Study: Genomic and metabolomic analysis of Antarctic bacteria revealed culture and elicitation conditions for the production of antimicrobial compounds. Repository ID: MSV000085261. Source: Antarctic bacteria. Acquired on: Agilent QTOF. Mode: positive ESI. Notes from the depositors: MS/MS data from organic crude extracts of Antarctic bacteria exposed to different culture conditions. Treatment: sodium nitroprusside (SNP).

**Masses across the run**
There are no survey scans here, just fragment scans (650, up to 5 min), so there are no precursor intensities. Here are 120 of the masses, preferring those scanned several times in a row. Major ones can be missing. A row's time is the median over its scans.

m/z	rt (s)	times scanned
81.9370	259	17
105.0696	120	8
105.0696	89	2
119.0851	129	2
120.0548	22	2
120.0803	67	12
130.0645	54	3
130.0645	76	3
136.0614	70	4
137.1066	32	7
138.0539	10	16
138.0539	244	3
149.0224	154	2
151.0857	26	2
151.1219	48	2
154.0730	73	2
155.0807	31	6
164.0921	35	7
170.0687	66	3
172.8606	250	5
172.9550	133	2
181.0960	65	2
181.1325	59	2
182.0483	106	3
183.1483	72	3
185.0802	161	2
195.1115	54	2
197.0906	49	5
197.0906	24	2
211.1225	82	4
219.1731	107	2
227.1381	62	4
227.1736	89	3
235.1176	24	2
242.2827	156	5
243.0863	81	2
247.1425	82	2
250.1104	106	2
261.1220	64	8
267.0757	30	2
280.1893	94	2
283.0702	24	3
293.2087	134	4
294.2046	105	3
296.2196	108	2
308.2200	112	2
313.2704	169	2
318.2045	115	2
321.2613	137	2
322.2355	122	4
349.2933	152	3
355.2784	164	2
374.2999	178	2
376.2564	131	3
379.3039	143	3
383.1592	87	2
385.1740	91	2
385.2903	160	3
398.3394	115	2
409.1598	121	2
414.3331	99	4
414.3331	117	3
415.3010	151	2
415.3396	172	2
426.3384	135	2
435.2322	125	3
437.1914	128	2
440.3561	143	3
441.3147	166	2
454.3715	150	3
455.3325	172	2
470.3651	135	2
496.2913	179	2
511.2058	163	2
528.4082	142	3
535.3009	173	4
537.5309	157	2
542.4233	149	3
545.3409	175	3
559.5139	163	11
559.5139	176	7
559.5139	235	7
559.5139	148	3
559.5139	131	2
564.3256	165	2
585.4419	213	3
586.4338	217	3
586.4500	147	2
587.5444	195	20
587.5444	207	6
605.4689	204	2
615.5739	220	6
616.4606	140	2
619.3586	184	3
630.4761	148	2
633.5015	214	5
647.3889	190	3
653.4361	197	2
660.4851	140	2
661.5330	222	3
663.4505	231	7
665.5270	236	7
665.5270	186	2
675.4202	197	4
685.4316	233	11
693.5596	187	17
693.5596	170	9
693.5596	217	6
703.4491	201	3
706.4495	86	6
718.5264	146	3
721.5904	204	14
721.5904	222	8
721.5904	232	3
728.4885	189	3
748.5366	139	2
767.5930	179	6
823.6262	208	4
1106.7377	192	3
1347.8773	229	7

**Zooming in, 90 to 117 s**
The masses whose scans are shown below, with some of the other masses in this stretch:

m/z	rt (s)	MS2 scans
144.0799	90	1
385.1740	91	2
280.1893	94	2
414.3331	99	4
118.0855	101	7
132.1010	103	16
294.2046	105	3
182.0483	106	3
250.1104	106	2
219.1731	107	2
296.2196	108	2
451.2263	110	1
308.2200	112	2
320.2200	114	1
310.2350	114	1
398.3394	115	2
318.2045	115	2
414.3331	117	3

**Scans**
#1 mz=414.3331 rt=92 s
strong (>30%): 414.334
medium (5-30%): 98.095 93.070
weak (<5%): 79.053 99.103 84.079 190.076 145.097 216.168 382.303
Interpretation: Ion formula probably C27H44NO2+. A better scan would help confirm this. Confidence 0.84.
Fragment ions:
  79.053 C6H7+
  93.070 C7H9+
  98.095 C6H12N+
  414.334 precursor
Possible structures for C27H43NO2 [M+H]+ (probability):
  14% Veralkamine, CC1CCC(C(C)C2(C)C3=CCC4C(CC=C5CC(O)CCC54C)C3CC2O)NC1
  4% Petiline, CC1CCC(C(C)C2CCC3C4CC(=O)C5CC(O)CCC5(C)C4CCC23C)=NC1
  82% none of these

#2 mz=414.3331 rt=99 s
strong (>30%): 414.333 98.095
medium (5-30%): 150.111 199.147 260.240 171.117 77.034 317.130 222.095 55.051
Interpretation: Ion formula probably C27H44NO2+. A better scan would help confirm this. Confidence 0.88.
Fragment ions:
  98.095 C6H12N+
  171.117 C13H15+
  199.147 C15H19+
  414.333 precursor
Possible structures for C27H43NO2 [M+H]+ (probability):
  15% CC1CCC2C(C)C3C(CC4C5CC=C6CC(O)CCC6(C)C5CCC43C)ON2C1
  6% Veralkamine, CC1CCC(C(C)C2(C)C3=CCC4C(CC=C5CC(O)CCC54C)C3CC2O)NC1
  79% none of these

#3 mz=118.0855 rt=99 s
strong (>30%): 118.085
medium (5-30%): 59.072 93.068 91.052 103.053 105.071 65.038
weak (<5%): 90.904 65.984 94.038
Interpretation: Ion formula probably C5H12NO2+.

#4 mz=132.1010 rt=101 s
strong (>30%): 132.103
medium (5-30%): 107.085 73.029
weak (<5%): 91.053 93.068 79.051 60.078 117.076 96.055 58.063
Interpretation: Composition C6H14NO2+; not identified further. A better scan would help confirm this.

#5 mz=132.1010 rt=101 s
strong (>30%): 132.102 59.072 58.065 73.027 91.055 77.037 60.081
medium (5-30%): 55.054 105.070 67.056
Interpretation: Composition C6H14NO2+; not identified further. Confidence 1.00.
Fragment ions:
  55.054 C4H7+ (loss of C2H7NO2)
  58.065 C3H8N+ (loss of C3H6O2)
  60.081 C3H10N+ (loss of C3H4O2)
  67.056 C5H7+
  73.027 C3H5O2+ (loss of C3H9N)
  132.102 precursor
Possible structures (probability):
  18% (2-hydroxy-3-oxopropyl)-trimethylazanium, C[N+](C)(C)CC(O)C=O as [M]+
  14% Beta-alanine betaine, C[N+](C)(C)CCC(=O)[O-] as [M+H]+
  68% none of these

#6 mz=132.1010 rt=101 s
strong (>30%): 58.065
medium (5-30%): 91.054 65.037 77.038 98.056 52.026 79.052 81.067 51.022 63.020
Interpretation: Composition C6H14NO2+; not identified further. A better scan would help confirm this. Confidence 0.98.
Fragment ions:
  51.022 C4H3+
  58.065 C3H8N+ (loss of C3H6O2)
Possible structures (probability):
  17% (2-hydroxy-3-oxopropyl)-trimethylazanium, C[N+](C)(C)CC(O)C=O as [M]+
  13% Beta-alanine betaine, C[N+](C)(C)CCC(=O)[O-] as [M+H]+
  70% none of these

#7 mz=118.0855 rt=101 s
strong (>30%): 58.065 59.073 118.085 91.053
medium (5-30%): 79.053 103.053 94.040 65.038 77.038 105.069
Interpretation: Composition C5H12NO2+; not identified further. Confidence 0.96.
Fragment ions:
  58.065 C3H8N+ (loss of C2H4O2)
  65.038 C5H5+ (loss of 2 H2O + NH3)
  118.085 precursor

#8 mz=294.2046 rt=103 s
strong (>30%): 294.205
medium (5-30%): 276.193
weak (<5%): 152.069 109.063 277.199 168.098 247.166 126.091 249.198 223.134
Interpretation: Ion C17H28NO3+, likely [M+H]+ of C17H27NO3; structure open. Confidence 0.89.
Fragment ions:
  109.063 C7H9O+
  126.091 C7H12NO+
  152.069 C8H10NO2+
  223.134 C13H19O3+ (loss of C4H9N)
  276.193 C17H26NO2+ (loss of H2O)
  294.205 precursor

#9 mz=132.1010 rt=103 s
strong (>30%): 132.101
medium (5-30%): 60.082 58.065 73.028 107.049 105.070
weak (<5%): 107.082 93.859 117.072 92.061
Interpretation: Ion C6H14NO2+, likely [M+H]+ of C6H13NO2; structure open.

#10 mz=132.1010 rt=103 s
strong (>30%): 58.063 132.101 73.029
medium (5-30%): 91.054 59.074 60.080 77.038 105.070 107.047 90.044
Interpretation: Composition C6H14NO2+; not identified further. A better scan would help confirm this. Confidence 0.98.
Fragment ions:
  58.063 C3H8N+ (loss of C3H6O2)
  60.080 C3H10N+ (loss of C3H4O2)
  73.029 C3H5O2+ (loss of C3H9N)
  132.101 precursor
Possible structures (probability):
  17% (2-hydroxy-3-oxopropyl)-trimethylazanium, C[N+](C)(C)CC(O)C=O as [M]+
  13% Beta-alanine betaine, C[N+](C)(C)CCC(=O)[O-] as [M+H]+
  70% none of these

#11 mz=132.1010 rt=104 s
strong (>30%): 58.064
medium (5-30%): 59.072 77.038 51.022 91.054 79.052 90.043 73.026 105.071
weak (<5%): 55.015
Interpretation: Composition C6H14NO2+; not identified further. A better scan would help confirm this. Confidence 0.98.
Fragment ions:
  51.022 C4H3+
  58.064 C3H8N+ (loss of C3H6O2)
Possible structures (probability):
  17% (2-hydroxy-3-oxopropyl)-trimethylazanium, C[N+](C)(C)CC(O)C=O as [M]+
  13% Beta-alanine betaine, C[N+](C)(C)CCC(=O)[O-] as [M+H]+
  70% none of these

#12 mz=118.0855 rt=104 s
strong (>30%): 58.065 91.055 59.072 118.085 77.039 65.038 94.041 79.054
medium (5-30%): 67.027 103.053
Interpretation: Composition C5H12NO2+; not identified further. Much of the strong signal is not assigned to this ion.

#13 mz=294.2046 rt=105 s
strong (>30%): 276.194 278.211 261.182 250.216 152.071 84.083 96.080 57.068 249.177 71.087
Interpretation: Ion formula probably C17H28NO3+.

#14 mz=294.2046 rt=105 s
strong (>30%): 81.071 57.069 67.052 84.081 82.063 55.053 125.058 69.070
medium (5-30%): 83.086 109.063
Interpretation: Ion formula probably C17H28NO3+. Confidence 0.82.
Fragment ions:
  55.053 C4H7+
  57.069 C4H9+
  69.070 C5H9+
  81.071 C6H9+
  83.086 C6H11+
  84.081 C5H10N+
  109.063 C7H9O+
  125.058 C7H9O2+

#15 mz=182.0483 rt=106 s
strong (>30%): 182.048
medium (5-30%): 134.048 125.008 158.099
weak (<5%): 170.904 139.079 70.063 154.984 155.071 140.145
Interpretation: Ion formula probably C6H8N5S+.

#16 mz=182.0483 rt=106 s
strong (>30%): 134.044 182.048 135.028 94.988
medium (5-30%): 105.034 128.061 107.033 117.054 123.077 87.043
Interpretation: Tentatively 6-Methylthioguanine, CSc1nc(N)nc2[nH]cnc12 (C6H7N5S, [M+H]+). Much of the strong signal is not assigned to this ion.

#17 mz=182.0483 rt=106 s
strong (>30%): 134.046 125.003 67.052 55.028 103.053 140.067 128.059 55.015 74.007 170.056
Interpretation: Composition C6H8N5S+; not identified further. A better scan would help confirm this. Much of the strong signal is not assigned to this ion.

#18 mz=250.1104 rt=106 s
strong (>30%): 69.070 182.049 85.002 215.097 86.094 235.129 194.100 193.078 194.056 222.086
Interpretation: Mass differences fit C5H8 to 182.049. By mass alone: 69.070 C5H9+. No confident formula. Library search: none.

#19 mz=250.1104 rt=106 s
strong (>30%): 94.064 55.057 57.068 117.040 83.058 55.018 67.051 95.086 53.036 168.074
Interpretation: Composition C11H16N5S+; not identified further. A better scan would help confirm this. Much of the strong signal is not assigned to this ion.

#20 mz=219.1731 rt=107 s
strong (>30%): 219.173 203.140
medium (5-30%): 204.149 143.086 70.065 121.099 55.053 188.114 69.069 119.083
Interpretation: By mass alone: 69.069 C5H9+, 55.053 C4H7+. No confident formula. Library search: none.

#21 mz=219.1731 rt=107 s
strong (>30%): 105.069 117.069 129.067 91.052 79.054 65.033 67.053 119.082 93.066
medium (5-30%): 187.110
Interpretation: Composition C15H23O+; not identified further. Much of the strong signal is not assigned to this ion.

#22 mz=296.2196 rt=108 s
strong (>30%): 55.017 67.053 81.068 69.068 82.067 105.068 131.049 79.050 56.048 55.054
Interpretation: Ion formula probably C17H30NO3+. Much of the strong signal is not assigned to this ion.

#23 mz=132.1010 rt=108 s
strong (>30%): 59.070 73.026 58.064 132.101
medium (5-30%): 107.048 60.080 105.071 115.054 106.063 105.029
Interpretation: Composition C6H14NO2+; not identified further. A better scan would help confirm this. Much of the strong signal is not assigned to this ion.

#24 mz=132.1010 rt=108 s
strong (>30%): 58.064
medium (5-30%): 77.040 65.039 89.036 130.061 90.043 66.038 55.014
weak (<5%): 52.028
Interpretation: Ion C6H14NO2+, likely [M+H]+ of C6H13NO2; structure open. A better scan would help confirm this. Confidence 0.82.
Fragment ions:
  58.064 C3H8N+ (loss of C3H6O2)
  65.039 C5H5+

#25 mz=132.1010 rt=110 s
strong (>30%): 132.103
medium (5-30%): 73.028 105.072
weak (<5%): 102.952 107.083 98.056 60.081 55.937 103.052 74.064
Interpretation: Mass differences fit C3H9N to 73.028. By mass alone: 73.028 C3H5O2+, 60.081 C3H10N+. No confident formula. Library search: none.

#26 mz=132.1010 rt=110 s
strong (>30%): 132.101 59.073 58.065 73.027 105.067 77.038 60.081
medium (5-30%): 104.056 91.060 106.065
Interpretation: Composition C6H14NO2+; not identified further. A better scan would help confirm this. Confidence 0.98.
Fragment ions:
  58.065 C3H8N+ (loss of C3H6O2)
  60.081 C3H10N+ (loss of C3H4O2)
  73.027 C3H5O2+ (loss of C3H9N)
  132.101 precursor
Possible structures (probability):
  17% (2-hydroxy-3-oxopropyl)-trimethylazanium, C[N+](C)(C)CC(O)C=O as [M]+
  13% Beta-alanine betaine, C[N+](C)(C)CCC(=O)[O-] as [M+H]+
  70% none of these

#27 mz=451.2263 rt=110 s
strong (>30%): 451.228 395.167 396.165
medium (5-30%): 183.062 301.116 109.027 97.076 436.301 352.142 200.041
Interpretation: Ion C22H36NaO8+, likely [M+Na]+ of C22H36O8; structure open. This ion alone may not settle the call. Confidence 0.79.
Fragment ions:
  183.062 C7H12NaO4+
  395.167 C18H28NaO8+ (loss of C4H8)
  451.228 precursor

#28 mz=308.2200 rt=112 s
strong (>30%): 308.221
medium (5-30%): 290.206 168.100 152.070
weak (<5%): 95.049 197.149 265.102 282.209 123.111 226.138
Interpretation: Ion formula probably C18H30NO3+. A better scan would help confirm this.

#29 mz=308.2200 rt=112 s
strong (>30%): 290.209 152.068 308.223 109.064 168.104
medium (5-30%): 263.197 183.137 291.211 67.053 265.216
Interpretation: Ion formula probably C18H30NO3+. Confidence 0.88.
Fragment ions:
  67.053 C5H7+
  109.064 C7H9O+
  183.137 C11H19O2+
  265.216 C17H29O2+ (loss of HNCO)
  290.209 C18H28NO2+ (loss of H2O)
  308.223 precursor
Possible structures for C18H29NO3 [M+H]+ (probability):
  14% O=C(O)CC1(CN2CC3(CCCCC3)CC2=O)CCCCC1
  86% none of these

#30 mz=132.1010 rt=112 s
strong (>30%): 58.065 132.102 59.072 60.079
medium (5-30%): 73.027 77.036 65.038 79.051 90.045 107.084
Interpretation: Ion C6H14NO2+, likely [M+H]+ of C6H13NO2; structure open. Confidence 0.83.
Fragment ions:
  58.065 C3H8N+ (loss of C3H6O2)
  65.038 C5H5+
  73.027 C3H5O2+ (loss of C3H9N)
  132.102 precursor

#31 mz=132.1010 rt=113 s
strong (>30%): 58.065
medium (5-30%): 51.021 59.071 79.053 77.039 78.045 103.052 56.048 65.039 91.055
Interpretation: Ion C6H14NO2+, likely [M+H]+ of C6H13NO2; structure open. Confidence 0.71.
Fragment ions:
  51.021 C4H3+
  56.048 C3H6N+ (loss of C3H8O2)
  58.065 C3H8N+ (loss of C3H6O2)
  65.039 C5H5+
  79.053 C6H7+ (loss of 2 H2O + NH3)
Possible structures (probability):
  28% Alanine betaine, CC(C(=O)[O-])[N+](C)(C)C as [M+H]+
  7% (2-methoxy-2-oxoethyl)-trimethylazanium, COC(=O)C[N+](C)(C)C as [M]+
  4% Beta-alanine betaine, C[N+](C)(C)CCC(=O)[O-] as [M+H]+
  4% (3-hydroxy-2-oxopropyl)-trimethylazanium, C[N+](C)(C)CC(=O)CO as [M]+
  57% none of these

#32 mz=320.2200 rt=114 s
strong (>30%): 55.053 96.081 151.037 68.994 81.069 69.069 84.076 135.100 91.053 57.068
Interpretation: Ion formula probably C19H30NO3+. Confidence 0.58.
Fragment ions:
  55.053 C4H7+
  69.069 C5H9+
  81.069 C6H9+
  91.053 C7H7+
  96.081 C6H10N+
  135.100 C6H15O3+

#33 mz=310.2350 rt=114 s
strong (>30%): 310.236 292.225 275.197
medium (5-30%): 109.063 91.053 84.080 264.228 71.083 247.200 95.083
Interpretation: Mass differences fit H2O to 292.225, H2O + NH3 to 275.197, CH2O2 to 264.228. Tentative formulas, best first: C18H32NO3+, score 0.90. If right, neutral C18H31NO3, [M+H]+. If C18H32NO3+: fragments: 292.225 C18H30NO2+, 275.197 C18H27O2+, 109.063 C7H9O+, 91.053 C7H7+, 84.080 C5H10N+. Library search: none.

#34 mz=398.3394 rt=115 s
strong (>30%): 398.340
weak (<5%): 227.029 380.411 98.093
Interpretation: Composition C27H44NO+; not identified further. A better scan would help confirm this.

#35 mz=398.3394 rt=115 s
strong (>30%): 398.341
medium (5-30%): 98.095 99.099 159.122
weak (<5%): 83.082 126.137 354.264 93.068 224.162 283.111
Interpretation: Composition C27H44NO+; not identified further. A better scan would help confirm this.

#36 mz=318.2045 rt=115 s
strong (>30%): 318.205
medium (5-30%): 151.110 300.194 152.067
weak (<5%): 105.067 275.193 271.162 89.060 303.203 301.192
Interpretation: Ion formula probably C19H28NO3+. Confidence 0.60.
Fragment ions:
  151.110 C10H15O+
  300.194 C19H26NO2+ (loss of H2O)
  318.205 precursor

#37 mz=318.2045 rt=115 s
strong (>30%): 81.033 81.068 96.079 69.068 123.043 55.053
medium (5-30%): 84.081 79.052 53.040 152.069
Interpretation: Ion formula probably C19H28NO3+. Confidence 0.63.
Fragment ions:
  53.040 C4H5+
  55.053 C4H7+
  81.033 C5H5O+
  81.068 C6H9+
  84.081 C5H10N+
  96.079 C6H10N+
  123.043 C7H7O2+
  152.069 C8H10NO2+

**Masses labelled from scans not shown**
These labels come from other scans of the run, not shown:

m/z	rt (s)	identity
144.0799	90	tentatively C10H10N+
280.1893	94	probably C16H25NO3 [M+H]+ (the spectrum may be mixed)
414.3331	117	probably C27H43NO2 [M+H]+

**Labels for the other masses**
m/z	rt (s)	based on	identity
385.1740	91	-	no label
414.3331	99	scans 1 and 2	tentatively C27H44NO2+
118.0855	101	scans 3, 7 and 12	tentatively C5H12NO2+
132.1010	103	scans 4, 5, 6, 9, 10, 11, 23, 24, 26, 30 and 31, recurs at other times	probably C6H13NO2 [M+H]+ (perhaps background, or a peak's tail)
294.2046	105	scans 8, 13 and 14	probably C17H27NO3 [M+H]+
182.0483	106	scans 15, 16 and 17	tentatively 6-Methylthioguanine, C6H7N5S [M+H]+ (the spectrum may be mixed)
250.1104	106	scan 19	probably C11H16N5S+ (the spectrum may be mixed)
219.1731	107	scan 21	probably C15H23O+ (the spectrum may be mixed)
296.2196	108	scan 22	tentatively C17H30NO3+ (the spectrum may be mixed)
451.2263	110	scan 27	probably C22H36O8 [M+Na]+
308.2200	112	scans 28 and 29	tentatively C18H30NO3+
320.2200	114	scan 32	tentatively C19H30NO3+
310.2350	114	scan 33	no label
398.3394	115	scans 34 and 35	probably C27H44NO+
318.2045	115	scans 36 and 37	tentatively C19H28NO3+